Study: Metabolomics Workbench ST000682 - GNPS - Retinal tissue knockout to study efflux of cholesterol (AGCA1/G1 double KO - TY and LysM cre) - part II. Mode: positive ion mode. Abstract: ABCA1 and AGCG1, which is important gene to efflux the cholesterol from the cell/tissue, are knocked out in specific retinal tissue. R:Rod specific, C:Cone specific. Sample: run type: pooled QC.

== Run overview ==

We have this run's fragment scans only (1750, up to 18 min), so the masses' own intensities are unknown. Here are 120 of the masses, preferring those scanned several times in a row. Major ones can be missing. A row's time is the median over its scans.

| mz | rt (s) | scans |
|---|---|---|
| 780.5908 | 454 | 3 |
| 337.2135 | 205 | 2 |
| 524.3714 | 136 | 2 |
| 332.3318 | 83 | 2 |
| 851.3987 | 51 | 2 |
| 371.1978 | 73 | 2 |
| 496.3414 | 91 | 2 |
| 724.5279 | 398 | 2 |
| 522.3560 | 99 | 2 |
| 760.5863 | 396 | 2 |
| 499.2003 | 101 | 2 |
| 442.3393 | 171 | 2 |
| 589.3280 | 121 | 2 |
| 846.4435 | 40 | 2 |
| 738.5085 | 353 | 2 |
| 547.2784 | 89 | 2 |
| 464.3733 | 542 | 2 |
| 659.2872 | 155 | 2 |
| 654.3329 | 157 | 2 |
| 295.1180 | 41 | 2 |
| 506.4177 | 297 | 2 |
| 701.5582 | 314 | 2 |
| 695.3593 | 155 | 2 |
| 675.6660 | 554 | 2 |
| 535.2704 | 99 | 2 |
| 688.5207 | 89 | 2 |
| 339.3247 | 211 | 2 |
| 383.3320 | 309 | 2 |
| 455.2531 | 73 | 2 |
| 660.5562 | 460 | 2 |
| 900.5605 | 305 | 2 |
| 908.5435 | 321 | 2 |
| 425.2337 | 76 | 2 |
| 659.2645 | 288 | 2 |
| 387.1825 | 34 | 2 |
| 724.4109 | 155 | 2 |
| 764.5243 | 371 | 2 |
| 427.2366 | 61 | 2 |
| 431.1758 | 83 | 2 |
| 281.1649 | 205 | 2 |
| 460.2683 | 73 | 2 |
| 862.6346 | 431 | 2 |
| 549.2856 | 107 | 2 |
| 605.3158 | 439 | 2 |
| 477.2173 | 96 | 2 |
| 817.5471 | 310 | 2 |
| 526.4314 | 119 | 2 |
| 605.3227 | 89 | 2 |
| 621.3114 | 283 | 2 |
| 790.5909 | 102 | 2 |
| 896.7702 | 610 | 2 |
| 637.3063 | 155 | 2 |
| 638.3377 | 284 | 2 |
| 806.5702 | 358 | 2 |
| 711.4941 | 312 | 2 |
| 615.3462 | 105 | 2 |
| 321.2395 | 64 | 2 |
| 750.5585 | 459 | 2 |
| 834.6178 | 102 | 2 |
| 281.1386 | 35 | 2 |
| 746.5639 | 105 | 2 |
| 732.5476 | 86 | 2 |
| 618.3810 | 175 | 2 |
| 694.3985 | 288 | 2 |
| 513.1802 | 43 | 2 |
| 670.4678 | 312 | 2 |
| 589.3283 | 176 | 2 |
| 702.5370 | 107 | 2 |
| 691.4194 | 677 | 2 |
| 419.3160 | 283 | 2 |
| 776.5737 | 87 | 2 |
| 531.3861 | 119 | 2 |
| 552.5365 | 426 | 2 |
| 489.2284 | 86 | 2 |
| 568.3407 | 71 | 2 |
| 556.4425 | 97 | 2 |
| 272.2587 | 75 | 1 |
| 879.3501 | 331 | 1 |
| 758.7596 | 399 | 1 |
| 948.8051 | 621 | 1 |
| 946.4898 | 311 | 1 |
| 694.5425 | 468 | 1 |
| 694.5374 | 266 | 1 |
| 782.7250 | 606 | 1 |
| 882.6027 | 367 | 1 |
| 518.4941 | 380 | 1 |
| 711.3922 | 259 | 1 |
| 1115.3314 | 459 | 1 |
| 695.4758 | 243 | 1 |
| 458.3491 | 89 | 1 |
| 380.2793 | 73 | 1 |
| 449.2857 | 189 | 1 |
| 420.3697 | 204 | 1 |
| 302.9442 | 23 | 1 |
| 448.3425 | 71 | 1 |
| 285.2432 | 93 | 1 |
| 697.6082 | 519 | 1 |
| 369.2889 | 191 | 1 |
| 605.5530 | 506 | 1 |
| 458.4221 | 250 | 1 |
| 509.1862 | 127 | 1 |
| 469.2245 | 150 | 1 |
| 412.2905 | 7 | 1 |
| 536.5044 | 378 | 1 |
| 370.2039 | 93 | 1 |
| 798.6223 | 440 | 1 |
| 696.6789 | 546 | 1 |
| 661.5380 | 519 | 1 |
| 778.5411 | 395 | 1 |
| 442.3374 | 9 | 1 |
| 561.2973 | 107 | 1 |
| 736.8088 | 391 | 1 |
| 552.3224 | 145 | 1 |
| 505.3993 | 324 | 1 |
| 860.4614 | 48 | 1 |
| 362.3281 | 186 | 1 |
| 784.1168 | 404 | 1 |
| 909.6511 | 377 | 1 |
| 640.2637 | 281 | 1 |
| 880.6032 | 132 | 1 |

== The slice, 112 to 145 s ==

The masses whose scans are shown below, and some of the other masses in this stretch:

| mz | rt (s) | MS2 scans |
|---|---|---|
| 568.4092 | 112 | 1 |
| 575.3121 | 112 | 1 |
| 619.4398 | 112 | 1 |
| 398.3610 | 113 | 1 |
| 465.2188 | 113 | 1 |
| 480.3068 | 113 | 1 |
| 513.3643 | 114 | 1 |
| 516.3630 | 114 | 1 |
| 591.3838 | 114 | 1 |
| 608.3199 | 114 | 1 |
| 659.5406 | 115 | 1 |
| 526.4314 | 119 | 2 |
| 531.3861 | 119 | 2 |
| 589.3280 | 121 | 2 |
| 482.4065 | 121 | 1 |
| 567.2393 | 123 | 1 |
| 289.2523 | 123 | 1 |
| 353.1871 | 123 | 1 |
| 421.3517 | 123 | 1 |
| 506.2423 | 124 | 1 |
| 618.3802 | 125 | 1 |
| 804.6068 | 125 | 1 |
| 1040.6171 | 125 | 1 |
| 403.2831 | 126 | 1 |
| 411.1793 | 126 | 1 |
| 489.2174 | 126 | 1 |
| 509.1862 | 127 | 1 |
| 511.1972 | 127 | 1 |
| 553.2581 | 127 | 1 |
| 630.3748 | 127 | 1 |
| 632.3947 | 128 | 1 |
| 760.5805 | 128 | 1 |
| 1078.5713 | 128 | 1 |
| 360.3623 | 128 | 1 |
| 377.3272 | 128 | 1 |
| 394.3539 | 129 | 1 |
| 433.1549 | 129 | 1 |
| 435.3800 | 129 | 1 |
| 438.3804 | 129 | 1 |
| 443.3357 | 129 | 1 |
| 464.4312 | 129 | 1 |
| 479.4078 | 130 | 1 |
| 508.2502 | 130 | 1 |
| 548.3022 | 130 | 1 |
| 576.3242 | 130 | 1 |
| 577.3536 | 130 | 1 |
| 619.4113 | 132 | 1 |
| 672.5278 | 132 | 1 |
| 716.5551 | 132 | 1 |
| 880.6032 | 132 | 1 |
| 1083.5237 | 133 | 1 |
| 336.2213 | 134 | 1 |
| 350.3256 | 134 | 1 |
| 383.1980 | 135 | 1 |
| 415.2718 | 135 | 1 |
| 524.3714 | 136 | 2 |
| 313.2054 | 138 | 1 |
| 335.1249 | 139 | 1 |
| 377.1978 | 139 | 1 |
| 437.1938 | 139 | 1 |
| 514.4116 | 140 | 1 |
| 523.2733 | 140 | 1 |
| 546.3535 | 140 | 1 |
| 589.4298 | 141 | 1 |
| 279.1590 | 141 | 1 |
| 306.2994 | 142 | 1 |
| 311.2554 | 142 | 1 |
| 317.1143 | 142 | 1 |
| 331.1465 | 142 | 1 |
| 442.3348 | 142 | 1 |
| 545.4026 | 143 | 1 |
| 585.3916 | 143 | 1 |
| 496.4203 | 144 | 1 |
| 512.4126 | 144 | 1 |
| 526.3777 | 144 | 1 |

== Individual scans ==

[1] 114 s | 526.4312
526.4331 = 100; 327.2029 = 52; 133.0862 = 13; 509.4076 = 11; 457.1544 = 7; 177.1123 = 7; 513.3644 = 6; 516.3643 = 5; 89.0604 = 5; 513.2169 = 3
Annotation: C27H60NO8+; most likely C27H56O8 as [M+NH4]+. No structure assigned. Likely class: Organooxygen compounds.
Assigned peaks: 327.2029 C14H31O8+ | 526.4331 C27H60NO8+ precursor

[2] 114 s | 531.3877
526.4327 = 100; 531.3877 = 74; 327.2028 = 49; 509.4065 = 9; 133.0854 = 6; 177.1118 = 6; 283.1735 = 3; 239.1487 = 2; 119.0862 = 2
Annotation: Comes out with scan 1, and together they fit one molecule, C27H56O8, as [M+NH4]+ there and [M+Na]+ here. That would make the ion C27H56NaO8+.

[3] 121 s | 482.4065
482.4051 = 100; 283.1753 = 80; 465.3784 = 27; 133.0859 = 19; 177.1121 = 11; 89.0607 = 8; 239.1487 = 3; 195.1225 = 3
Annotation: C25H56NO7+; most likely C25H52O7 as [M+NH4]+. No structure assigned. Likely class: Organooxygen compounds.
Ranked candidates for C25H52O7 [M+NH4]+: CCCCCCCCCCCCCOCCOCCOCCOCCOCCOCCO, p=22% | CCCCCCCCCCCC(C)OCCOCCOCCOCCOCCOCCO (in silico), p=10% | not listed, p=68%
Assigned peaks: 239.1487 C10H23O6+ | 283.1753 C12H27O7+ | 465.3784 C25H53O7+ (NH3 lost) | 482.4051 C25H56NO7+ precursor

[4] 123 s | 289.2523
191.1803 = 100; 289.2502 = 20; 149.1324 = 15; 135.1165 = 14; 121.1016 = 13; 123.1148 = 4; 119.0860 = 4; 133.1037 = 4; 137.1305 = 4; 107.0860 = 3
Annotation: Ion formula C20H33O+; adduct and structure open.
Assigned peaks: 119.0860 C9H11+ | 121.1016 C9H13+ | 135.1165 C10H15+ | 149.1324 C11H17+ | 191.1803 C14H23+ (C6H10O lost) | 289.2502 C20H33O+ precursor

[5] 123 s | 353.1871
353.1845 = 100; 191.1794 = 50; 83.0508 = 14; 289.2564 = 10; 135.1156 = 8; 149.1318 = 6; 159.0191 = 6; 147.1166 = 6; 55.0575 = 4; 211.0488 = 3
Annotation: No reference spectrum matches. Tentative formulas, best first: C21H25N2O3+ 0.33. By mass alone: 149.1318 C11H17+, 147.1166 C11H15+.

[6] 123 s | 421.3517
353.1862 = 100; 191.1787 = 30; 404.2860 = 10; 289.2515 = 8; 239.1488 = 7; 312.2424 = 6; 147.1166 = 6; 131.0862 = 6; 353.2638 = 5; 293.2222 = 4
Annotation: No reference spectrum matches. No formula scored well. By mass alone: 147.1166 C11H15+, 131.0862 C10H11+.

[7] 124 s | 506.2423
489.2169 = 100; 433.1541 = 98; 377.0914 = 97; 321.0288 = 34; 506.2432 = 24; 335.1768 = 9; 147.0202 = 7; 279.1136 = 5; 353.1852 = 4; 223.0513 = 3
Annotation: C23H42NO7P2+; most likely C23H38O7P2 as [M+NH4]+. No structure assigned.
Ranked candidates for C23H38O7P2 [M+NH4]+: CC(C)(C)c1cc(C(C)(C)C)c(OP2OCC3(CO2)COP(=O)(O)OC3)c(C(C)(C)C)c1 (in silico), p=18% | not listed, p=82%
Assigned peaks: 147.0202 C5H8O3P+ | 279.1136 C15H20O3P+ | 321.0288 C11H15O7P2+ | 335.1768 C19H28O3P+ | 377.0914 C15H23O7P2+ | 433.1541 C19H31O7P2+ (C4H11N lost) | 489.2169 C23H39O7P2+ (NH3 lost) | 506.2432 C23H42NO7P2+ precursor

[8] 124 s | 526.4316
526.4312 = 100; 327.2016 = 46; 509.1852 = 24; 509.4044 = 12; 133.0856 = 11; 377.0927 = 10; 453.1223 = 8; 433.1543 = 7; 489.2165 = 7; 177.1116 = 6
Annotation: C27H60NO8+; most likely C27H56O8 as [M+NH4]+. No structure assigned. This scan alone may not settle the call.
Assigned peaks: 327.2016 C14H31O8+ | 509.4044 C27H57O8+ (NH3 lost) | 526.4312 C27H60NO8+ precursor

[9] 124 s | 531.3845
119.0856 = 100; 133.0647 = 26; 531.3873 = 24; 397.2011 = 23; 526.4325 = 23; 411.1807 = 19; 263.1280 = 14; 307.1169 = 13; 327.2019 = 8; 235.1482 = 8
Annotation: Elutes with scan 1, and the two masses fit one molecule, C27H56O8, as [M+NH4]+ there and [M+Na]+ here. So this ion is probably C27H56NaO8+.
Assigned peaks: 119.0856 C9H11+ | 133.0647 C9H9O+ | 327.2019 C14H31O8+ | 531.3873 C27H56NaO8+ precursor

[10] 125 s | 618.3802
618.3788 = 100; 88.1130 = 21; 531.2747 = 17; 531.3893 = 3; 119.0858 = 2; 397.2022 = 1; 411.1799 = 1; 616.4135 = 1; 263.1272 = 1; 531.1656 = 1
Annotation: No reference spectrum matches. No formula scored well. By mass alone: 119.0858 C9H11+, 88.1130 C5H14N+.

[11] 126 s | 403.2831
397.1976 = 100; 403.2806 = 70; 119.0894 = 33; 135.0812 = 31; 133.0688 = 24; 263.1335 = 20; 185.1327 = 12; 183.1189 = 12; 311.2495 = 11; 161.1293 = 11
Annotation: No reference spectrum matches. No formula scored well. By mass alone: 135.0812 C9H11O+.

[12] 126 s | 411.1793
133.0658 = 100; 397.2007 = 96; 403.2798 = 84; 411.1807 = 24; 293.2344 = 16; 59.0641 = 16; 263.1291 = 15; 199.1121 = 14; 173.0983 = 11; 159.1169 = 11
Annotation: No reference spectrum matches. No formula scored well. By mass alone: 159.1169 C12H15+.

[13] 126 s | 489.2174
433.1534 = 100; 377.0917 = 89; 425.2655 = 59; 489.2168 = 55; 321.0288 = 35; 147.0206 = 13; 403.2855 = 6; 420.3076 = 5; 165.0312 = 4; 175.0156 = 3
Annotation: Elutes with scan 7, and the two masses fit one molecule, C23H38O7P2, as [M+NH4]+ there and [M+H]+ here. So this ion is probably C23H39O7P2+.
Assigned peaks: 147.0206 C5H8O3P+ | 165.0312 C5H10O4P+ | 321.0288 C11H15O7P2+ | 377.0917 C15H23O7P2+ | 433.1534 C19H31O7P2+ (C4H8 lost) | 489.2168 C23H39O7P2+ precursor

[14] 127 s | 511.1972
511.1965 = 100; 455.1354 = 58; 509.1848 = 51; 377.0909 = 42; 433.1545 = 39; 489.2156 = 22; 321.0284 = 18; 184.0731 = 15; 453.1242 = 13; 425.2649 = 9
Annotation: Appears at about the same time as scan 7, and the two masses fit one molecule, C23H38O7P2, as [M+NH4]+ there and [M+Na]+ here. So this ion is probably C23H38NaO7P2+.
Assigned peaks: 321.0284 C11H15O7P2+ | 433.1545 C19H31O7P2+ (C4H7Na lost) | 455.1354 C19H30NaO7P2+ (C4H8 lost) | 511.1965 C23H38NaO7P2+ precursor

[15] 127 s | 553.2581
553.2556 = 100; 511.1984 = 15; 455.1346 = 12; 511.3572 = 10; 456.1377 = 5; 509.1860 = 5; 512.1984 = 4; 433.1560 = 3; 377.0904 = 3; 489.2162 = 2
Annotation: Best ion formula, uncertain: C33H38NaO6+. Another ion of the same compound would help confirm this.

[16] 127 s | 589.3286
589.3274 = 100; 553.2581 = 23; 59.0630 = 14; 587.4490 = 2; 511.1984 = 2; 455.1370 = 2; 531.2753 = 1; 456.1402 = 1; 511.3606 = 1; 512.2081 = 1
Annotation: Best ion formula, uncertain: C35H45N2O6+. Another ion of the same compound would help confirm this.

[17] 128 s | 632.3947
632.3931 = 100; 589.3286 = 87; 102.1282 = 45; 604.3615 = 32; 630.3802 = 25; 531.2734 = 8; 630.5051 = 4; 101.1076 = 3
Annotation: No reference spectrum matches. No formula scored well. Neutral losses: C2H4 to 604.3615. By mass alone: 102.1282 C6H16N+.

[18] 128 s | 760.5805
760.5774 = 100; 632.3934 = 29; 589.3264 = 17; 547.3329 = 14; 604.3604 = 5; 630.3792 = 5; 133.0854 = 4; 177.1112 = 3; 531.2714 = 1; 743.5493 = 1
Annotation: C38H82NO13+; most likely C38H78O13 as [M+NH4]+. No structure assigned.

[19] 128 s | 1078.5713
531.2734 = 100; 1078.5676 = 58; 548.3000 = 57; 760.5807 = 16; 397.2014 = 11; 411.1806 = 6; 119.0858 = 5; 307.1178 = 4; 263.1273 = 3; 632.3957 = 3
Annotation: Best ion formula, uncertain: C66H80NO12+. Another ion of the same compound would help confirm this. Some main peaks are unassigned, so the spectrum may be mixed.

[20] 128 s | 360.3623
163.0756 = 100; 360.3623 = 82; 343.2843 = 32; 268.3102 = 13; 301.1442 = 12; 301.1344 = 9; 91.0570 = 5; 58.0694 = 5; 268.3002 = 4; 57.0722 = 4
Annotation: Best ion formula, uncertain: C25H46N+. This spectrum alone may not be enough to confirm it. Some main peaks are unassigned, so the spectrum may be mixed.

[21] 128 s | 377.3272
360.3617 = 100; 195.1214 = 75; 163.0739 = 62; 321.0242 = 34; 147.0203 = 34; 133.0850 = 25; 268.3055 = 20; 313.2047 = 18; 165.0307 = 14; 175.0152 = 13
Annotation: Best ion formula, uncertain: C21H45O5+.

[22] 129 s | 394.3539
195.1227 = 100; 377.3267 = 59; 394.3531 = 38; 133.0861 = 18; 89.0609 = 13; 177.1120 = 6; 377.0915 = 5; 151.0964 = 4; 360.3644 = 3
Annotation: C21H48NO5+; most likely C21H44O5 as [M+NH4]+. No structure assigned. Likely class: Organooxygen compounds.
Ranked candidates for C21H44O5 [M+NH4]+: 2-[2-[2-(2-tridecoxyethoxy)ethoxy]ethoxy]ethanol, CCCCCCCCCCCCCOCCOCCOCCOCCO, p=26% | 2-[2-[2-[2-(11-methyldodecoxy)ethoxy]ethoxy]ethoxy]ethanol, CC(C)CCCCCCCCCCOCCOCCOCCOCCO, p=3% | not listed, p=71%
Assigned peaks: 151.0964 C6H15O4+ | 195.1227 C8H19O5+ | 377.3267 C21H45O5+ (NH3 lost) | 394.3531 C21H48NO5+ precursor

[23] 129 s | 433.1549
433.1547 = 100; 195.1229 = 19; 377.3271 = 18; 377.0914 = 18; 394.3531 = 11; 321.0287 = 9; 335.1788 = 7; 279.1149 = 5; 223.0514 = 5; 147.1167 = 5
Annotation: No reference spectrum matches. No formula scored well. Neutral losses: C4H8 to 377.0914, H3PO4 to 335.1788. By mass alone: 147.1167 C11H15+.

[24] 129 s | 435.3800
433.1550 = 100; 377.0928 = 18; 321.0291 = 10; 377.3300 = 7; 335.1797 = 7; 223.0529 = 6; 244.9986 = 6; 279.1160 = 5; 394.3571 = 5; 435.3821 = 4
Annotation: Ion formula C23H51N2O5+; adduct and structure open. Another ion of the same compound would help confirm this. Some main peaks are unassigned, so the spectrum may be mixed.

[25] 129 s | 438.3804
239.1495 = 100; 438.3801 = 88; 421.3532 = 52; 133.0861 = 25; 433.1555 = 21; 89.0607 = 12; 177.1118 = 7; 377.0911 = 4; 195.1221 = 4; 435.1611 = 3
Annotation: C23H52NO6+; most likely C23H48O6 as [M+NH4]+. No structure assigned.
Ranked candidates for C23H48O6 [M+NH4]+: 2-[2-[2-[2-(2-tridecoxyethoxy)ethoxy]ethoxy]ethoxy]ethanol, CCCCCCCCCCCCCOCCOCCOCCOCCOCCO, p=16% | CCCCCCCCCCCC(C)OCCOCCOCCOCCOCCO (in silico), p=6% | not listed, p=78%
Assigned peaks: 239.1495 C10H23O6+ | 421.3532 C23H49O6+ (NH3 lost) | 438.3801 C23H52NO6+ precursor

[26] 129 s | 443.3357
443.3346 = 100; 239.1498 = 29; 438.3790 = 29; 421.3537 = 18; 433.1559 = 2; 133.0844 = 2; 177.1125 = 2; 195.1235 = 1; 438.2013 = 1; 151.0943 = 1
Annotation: Elutes with scan 25, and the two masses fit one molecule, C23H48O6, as [M+NH4]+ there and [M+Na]+ here. The ion is then C23H48NaO6+.

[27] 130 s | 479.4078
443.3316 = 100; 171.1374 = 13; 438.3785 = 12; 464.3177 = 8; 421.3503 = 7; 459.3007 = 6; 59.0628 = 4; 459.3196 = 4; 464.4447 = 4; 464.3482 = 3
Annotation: Best ion formula, uncertain: C25H55N2O6+. Another ion of the same compound would help confirm this. Some main peaks are unassigned, so the spectrum may be mixed.

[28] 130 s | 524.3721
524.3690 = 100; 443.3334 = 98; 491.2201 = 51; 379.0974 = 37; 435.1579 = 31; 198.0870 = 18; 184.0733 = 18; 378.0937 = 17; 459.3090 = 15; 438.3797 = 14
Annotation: Best ion formula, uncertain: C26H55NO7P+.

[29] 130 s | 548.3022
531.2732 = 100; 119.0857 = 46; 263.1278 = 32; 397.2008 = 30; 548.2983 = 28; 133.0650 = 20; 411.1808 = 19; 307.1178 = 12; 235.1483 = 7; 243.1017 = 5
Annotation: C33H42NO6+; most likely C33H38O6 as [M+NH4]+. No structure assigned.
Assigned peaks: 119.0857 C9H11+ | 133.0650 C9H9O+ | 235.1483 C18H19+ | 243.1017 C15H15O3+ | 263.1278 C15H19O4+ | 307.1178 C16H19O6+ | 397.2008 C24H29O5+ | 411.1808 C24H27O6+ | 531.2732 C33H39O6+ (NH3 lost) | 548.2983 C33H42NO6+ precursor

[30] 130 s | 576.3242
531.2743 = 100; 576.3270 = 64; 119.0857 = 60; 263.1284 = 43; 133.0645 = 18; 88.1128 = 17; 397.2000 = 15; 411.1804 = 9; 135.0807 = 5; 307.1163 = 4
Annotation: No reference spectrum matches. No formula scored well. By mass alone: 119.0857 C9H11+, 88.1128 C5H14N+.

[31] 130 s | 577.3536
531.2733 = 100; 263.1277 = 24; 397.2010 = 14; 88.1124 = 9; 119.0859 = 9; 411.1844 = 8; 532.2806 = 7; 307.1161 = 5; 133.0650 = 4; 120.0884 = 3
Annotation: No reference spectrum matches. No formula scored well. By mass alone: 119.0859 C9H11+, 88.1124 C5H14N+.

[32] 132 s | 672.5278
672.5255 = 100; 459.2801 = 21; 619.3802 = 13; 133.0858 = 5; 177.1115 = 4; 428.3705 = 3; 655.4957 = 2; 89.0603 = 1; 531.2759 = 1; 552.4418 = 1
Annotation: Best ion formula, uncertain: C34H74NO11+.
Assigned peaks: 89.0603 C4H9O2+ | 133.0858 C6H13O3+ | 177.1115 C8H17O4+ | 459.2801 C20H43O11+ | 655.4957 C34H71O11+ (NH3 lost) | 672.5255 C34H74NO11+ precursor

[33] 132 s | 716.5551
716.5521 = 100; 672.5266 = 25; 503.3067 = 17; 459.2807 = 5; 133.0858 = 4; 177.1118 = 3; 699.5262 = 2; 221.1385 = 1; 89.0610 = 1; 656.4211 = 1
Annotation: Best ion formula, uncertain: C36H78NO12+.
Assigned peaks: 133.0858 C6H13O3+ | 177.1118 C8H17O4+ | 221.1385 C10H21O5+ | 459.2807 C20H43O11+ | 503.3067 C22H47O12+ | 699.5262 C36H75O12+ (NH3 lost) | 716.5521 C36H78NO12+ precursor

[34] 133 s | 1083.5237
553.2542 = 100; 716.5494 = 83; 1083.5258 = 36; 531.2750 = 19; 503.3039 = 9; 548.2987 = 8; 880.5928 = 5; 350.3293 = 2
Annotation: Elutes with scan 29, and the two masses fit one molecule, C33H38O6, as [M+NH4]+ there and [2M+Na]+ here. So this ion is probably C66H76NaO12+.

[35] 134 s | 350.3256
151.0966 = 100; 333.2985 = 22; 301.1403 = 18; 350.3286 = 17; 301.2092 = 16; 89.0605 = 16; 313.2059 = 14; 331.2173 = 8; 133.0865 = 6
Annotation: C19H44NO4+; most likely C19H40O4 as [M+NH4]+. No structure assigned. Likely class: Organooxygen compounds.
Ranked candidates for C19H40O4 [M+NH4]+: 2-[2-(2-tridecoxyethoxy)ethoxy]ethanol, CCCCCCCCCCCCCOCCOCCOCCO, p=50% | not listed, p=50%
Assigned peaks: 151.0966 C6H15O4+ | 333.2985 C19H41O4+ (NH3 lost) | 350.3286 C19H44NO4+ precursor

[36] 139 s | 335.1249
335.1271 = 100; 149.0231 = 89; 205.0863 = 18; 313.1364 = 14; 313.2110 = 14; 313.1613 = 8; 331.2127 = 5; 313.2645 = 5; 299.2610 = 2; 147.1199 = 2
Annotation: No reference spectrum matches. Tentative formulas, best first: C16H19N2O6+ 0.09.

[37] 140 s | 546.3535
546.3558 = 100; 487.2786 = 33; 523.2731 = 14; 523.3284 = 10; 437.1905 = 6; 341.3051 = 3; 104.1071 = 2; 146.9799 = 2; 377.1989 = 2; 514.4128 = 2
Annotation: C26H54NNaO7P+; most likely C26H54NO7P as [M+Na]+. No structure assigned.
Assigned peaks: 104.1071 C5H14NO+ | 341.3051 C21H41O3+ | 487.2786 C23H45NaO7P+ (C3H9N lost) | 546.3558 C26H54NNaO7P+ precursor

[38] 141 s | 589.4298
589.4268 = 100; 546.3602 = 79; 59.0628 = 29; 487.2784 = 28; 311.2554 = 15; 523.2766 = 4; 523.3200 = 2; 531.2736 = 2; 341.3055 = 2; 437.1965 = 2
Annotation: Best ion formula, uncertain: C30H62NaO9+. Another ion of the same compound would help confirm this.

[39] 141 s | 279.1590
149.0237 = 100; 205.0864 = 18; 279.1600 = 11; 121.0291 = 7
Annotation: Tentatively Dibutyl phthalate, CCCCOC(=O)c1ccccc1C(=O)OCCCC or a related isomer (C16H22O4, [M+H]+). Likely class: Benzene and substituted derivatives.
Ranked candidates for C16H22O4 [M+H]+: Dibutyl phthalate, CCCCOC(=O)c1ccccc1C(=O)OCCCC, p=36% | Butyl isobutyl phthalate, CCCCOC(=O)c1ccccc1C(=O)OCC(C)C, p=8% | Octyl hydrogen phthalate, CCCCCCCCOC(=O)c1ccccc1C(=O)O, p=7% | Diisobutyl phthalate, CC(C)COC(=O)c1ccccc1C(=O)OCC(C)C, p=5% | not listed, p=44%
Assigned peaks: 121.0291 C7H5O2+ | 149.0237 C8H5O3+ | 205.0864 C12H13O3+ (C4H10O lost) | 279.1600 C16H23O4+ precursor

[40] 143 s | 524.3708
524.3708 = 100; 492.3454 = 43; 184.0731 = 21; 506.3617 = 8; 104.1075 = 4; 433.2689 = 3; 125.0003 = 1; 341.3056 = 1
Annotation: Comes out with scan 37, and together they fit one molecule, C26H54NO7P, as [M+Na]+ there and [M+H]+ here. lysophosphatidylcholine; LPC 18:0; C26H54NO7P; [M+H]+.
Assigned peaks: 104.1075 C5H14NO+ | 184.0731 C5H15NO4P+ | 492.3454 C25H51NO6P+ (CH4O lost) | 506.3617 C26H53NO6P+ (H2O lost) | 524.3708 C26H55NO7P+ precursor

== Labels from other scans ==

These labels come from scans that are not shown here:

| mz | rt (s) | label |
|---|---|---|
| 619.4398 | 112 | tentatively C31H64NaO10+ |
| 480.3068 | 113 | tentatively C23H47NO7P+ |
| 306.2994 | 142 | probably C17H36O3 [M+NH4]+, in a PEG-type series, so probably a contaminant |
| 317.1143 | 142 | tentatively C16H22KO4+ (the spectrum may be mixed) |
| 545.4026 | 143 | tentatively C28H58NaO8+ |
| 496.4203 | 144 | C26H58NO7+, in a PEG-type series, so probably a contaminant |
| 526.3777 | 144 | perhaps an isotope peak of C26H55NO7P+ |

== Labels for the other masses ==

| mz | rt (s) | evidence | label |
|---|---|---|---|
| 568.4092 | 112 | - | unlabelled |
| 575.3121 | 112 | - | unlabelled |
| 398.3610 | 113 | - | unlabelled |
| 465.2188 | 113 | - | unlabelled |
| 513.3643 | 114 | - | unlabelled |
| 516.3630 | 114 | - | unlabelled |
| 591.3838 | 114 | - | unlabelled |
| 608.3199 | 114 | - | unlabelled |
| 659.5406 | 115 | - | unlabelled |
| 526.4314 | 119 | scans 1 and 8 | probably C27H56O8 [M+NH4]+, in a PEG-type series, so probably a contaminant |
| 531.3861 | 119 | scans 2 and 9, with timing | probably [M+Na]+ of the molecule that gives 526.4314 (C27H56O8), in a PEG-type series, so probably a contaminant |
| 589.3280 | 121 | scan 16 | tentatively C35H45N2O6+ |
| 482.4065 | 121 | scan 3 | probably C25H52O7 [M+NH4]+, in a PEG-type series, so probably a contaminant |
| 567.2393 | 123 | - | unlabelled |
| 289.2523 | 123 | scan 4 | C20H33O+ |
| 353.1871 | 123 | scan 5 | unlabelled |
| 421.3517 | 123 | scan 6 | unlabelled |
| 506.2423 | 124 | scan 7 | probably C23H38O7P2 [M+NH4]+ |
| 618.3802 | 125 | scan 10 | unlabelled |
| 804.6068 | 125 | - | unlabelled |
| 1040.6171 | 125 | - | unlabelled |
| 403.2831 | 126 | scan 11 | unlabelled |
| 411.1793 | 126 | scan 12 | unlabelled |
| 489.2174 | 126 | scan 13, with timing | probably [M+H]+ of the molecule that gives 506.2423 (C23H38O7P2) |
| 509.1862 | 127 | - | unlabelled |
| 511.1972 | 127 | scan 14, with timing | probably [M+Na]+ of the molecule that gives 506.2423 (C23H38O7P2) |
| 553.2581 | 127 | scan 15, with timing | probably [M+Na]+ of the molecule that gives 548.3022 (C33H38O6) |
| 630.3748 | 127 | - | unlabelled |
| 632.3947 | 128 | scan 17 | unlabelled |
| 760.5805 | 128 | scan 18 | probably C38H78O13 [M+NH4]+ |
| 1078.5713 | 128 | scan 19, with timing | probably [2M+NH4]+ of the molecule that gives 548.3022 (C33H38O6) |
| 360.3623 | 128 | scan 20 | tentatively C25H46N+ (the spectrum may be mixed) |
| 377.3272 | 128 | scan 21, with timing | probably [M+H]+ of the molecule that gives 394.3539 (C21H44O5), in a PEG-type series, so probably a contaminant |
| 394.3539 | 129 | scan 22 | probably C21H44O5 [M+NH4]+, in a PEG-type series, so probably a contaminant |
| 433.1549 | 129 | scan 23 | unlabelled |
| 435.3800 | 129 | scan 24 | probably C23H51N2O5+ (the spectrum may be mixed) |
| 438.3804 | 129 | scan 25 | probably C23H48O6 [M+NH4]+, in a PEG-type series, so probably a contaminant |
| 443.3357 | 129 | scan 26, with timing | probably [M+Na]+ of the molecule that gives 438.3804 (C23H48O6), in a PEG-type series, so probably a contaminant |
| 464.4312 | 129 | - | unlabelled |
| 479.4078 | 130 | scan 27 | tentatively C25H55N2O6+ (the spectrum may be mixed) |
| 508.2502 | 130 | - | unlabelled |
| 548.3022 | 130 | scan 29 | probably C33H38O6 [M+NH4]+ |
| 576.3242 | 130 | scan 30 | unlabelled |
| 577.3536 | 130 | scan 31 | unlabelled |
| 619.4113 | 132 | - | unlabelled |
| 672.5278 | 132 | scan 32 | tentatively C34H74NO11+ |
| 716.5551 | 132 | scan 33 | tentatively C36H78NO12+ |
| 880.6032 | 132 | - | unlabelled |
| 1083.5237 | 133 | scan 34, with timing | probably [2M+Na]+ of the molecule that gives 548.3022 (C33H38O6) |
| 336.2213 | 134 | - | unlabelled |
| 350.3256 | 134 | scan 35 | probably C19H40O4 [M+NH4]+, in a PEG-type series, so probably a contaminant |
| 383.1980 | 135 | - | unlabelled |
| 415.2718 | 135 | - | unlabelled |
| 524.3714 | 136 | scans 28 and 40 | LPC 18:0, C26H54NO7P [M+H]+ |
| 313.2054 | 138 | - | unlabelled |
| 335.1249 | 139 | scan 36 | unlabelled |
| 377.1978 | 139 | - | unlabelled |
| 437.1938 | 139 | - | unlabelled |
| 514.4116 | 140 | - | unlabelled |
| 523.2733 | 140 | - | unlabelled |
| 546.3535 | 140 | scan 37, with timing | probably [M+Na]+ of the molecule that gives 524.3714 (LPC 18:0) |
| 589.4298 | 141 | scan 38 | tentatively C30H62NaO9+ |
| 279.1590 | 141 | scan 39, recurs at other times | tentatively Dibutyl phthalate or an isomer, C16H22O4 [M+H]+, usually a lab contaminant (perhaps background, or a peak's tail) |
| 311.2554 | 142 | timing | probably [M+Na]+ of the molecule that gives 306.2994 (C17H36O3), in a PEG-type series, so probably a contaminant |
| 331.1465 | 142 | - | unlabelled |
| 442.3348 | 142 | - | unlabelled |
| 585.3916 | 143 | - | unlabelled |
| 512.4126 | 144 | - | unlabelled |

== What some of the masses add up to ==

- At 119 s, 2 masses probably come from one molecule, C27H56O8, in a PEG-type series, so probably a contaminant: 526.4314 [M+NH4]+ and 531.3861 [M+Na]+.
- At 124 s, 3 masses probably come from one molecule, C23H38O7P2: 506.2423 [M+NH4]+, 489.2174 [M+H]+ and 511.1972 [M+Na]+.
- At 129 s, 2 masses probably come from one molecule, C21H44O5, in a PEG-type series, so probably a contaminant: 394.3539 [M+NH4]+ and 377.3272 [M+H]+.
- At 129 s, 2 masses probably come from one molecule, C23H48O6, in a PEG-type series, so probably a contaminant: 438.3804 [M+NH4]+ and 443.3357 [M+Na]+.
- At 130 s, 4 masses probably come from one molecule, C33H38O6: 548.3022 [M+NH4]+, 553.2581 [M+Na]+, 1083.5237 [2M+Na]+ and 1078.5713 [2M+NH4]+.
- At 136 s, 2 masses probably come from one molecule, LPC 18:0 (C26H54NO7P): 524.3714 [M+H]+ and 546.3535 [M+Na]+.
- At 142 s, 2 masses probably come from one molecule, C17H36O3, in a PEG-type series, so probably a contaminant: 306.2994 [M+NH4]+ and 311.2554 [M+Na]+.